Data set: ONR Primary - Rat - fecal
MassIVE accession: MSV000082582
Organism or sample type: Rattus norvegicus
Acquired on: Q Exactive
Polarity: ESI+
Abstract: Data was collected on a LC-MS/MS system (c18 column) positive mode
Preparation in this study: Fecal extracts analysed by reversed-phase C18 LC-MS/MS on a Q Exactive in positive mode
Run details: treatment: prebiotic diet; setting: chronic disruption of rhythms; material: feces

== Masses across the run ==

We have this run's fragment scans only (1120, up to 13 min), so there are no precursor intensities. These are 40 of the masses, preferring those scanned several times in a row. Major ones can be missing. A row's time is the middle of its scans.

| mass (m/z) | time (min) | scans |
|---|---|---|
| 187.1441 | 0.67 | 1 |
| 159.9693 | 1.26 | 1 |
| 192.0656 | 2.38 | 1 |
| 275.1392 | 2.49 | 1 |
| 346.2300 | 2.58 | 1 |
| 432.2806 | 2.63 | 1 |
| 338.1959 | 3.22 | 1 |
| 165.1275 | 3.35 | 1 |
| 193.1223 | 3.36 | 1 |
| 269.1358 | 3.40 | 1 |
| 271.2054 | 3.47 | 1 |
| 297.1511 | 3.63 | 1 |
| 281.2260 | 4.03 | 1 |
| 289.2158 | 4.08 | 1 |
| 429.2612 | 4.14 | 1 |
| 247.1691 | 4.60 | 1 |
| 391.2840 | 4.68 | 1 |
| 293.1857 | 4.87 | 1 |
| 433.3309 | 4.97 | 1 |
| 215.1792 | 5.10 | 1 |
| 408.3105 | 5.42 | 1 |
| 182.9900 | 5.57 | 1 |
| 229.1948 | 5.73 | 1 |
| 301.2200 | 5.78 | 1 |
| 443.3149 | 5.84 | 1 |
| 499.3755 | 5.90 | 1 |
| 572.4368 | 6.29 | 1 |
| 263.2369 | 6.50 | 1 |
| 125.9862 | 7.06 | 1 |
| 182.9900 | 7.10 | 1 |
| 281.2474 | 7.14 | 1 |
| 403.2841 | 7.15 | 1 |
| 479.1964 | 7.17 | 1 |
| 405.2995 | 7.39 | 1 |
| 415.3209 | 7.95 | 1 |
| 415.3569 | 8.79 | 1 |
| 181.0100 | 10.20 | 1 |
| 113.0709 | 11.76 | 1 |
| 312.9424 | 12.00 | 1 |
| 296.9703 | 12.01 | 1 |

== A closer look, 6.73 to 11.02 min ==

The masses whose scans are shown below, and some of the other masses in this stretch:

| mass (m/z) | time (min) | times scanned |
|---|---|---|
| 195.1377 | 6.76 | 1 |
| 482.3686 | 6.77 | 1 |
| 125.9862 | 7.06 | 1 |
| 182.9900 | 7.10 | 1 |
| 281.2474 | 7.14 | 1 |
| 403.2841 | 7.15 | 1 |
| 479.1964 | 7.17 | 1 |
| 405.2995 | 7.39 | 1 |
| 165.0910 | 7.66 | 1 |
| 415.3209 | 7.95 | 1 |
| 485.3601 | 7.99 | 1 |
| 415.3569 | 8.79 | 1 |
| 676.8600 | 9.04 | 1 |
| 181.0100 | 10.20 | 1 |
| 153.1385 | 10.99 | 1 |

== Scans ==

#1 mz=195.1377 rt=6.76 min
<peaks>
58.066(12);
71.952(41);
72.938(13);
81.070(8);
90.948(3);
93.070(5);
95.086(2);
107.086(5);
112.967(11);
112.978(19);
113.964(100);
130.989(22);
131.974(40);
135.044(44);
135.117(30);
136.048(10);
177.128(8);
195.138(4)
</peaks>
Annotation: Ion C12H19O2+, likely [M+H]+ of C12H18O2; structure open. Some main peaks are unassigned, so the spectrum may be mixed.

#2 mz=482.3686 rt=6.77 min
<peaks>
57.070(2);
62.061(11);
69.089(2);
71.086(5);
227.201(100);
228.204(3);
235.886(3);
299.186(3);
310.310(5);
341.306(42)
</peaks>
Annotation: [M+NH4]+ of C24H48O8; a weak lead is CCCCCCCCCCCC(=O)OCCOCCOCCOCCOCCOCCO or something close to it.
Fragment ions: 71.086: C5H11+; 227.201: C14H27O2+; 341.306: C21H41O3+

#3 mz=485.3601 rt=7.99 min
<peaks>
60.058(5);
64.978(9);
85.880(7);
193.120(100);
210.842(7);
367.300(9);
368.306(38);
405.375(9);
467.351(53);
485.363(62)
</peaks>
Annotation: Losses from the precursor: H2O to 467.351. Ranked ion formulas (unconfirmed): C29H50NaO4+ 0.89. Top candidate: [M+Na]+ of C29H50O4. If C29H50NaO4+: fragment formulas: 467.351 C29H48NaO3+, 367.300 C26H39O+, 193.120 C10H18NaO2+. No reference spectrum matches.

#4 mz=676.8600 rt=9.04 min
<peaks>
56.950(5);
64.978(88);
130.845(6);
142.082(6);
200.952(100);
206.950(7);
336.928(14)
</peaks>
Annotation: Likely inorganic or metal-containing ion.

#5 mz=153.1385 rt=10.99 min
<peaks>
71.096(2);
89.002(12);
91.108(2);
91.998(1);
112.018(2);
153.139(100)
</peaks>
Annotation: Ion formula probably C9H17N2+. A better scan would help confirm this.

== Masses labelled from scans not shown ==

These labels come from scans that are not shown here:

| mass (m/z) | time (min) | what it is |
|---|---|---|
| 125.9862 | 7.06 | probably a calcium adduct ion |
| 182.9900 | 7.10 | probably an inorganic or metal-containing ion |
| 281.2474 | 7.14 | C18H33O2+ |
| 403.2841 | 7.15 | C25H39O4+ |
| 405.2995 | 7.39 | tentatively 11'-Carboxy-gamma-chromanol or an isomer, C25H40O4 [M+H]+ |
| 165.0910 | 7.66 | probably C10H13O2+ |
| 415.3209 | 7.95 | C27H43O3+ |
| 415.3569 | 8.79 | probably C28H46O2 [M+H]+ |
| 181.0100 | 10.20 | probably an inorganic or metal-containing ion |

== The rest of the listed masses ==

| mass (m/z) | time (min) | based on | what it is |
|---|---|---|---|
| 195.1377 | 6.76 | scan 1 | probably C12H18O2 [M+H]+ (the spectrum may be mixed) |
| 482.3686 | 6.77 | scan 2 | tentatively CCCCCCCCCCCC(=O)OCCOCCOCCOCCOCCOCCO or an isomer, C24H48O8 [M+NH4]+, usually a lab contaminant |
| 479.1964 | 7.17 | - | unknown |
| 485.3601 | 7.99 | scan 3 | unknown |
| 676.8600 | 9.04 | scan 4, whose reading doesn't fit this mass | unknown |
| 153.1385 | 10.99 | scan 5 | tentatively C9H17N2+ |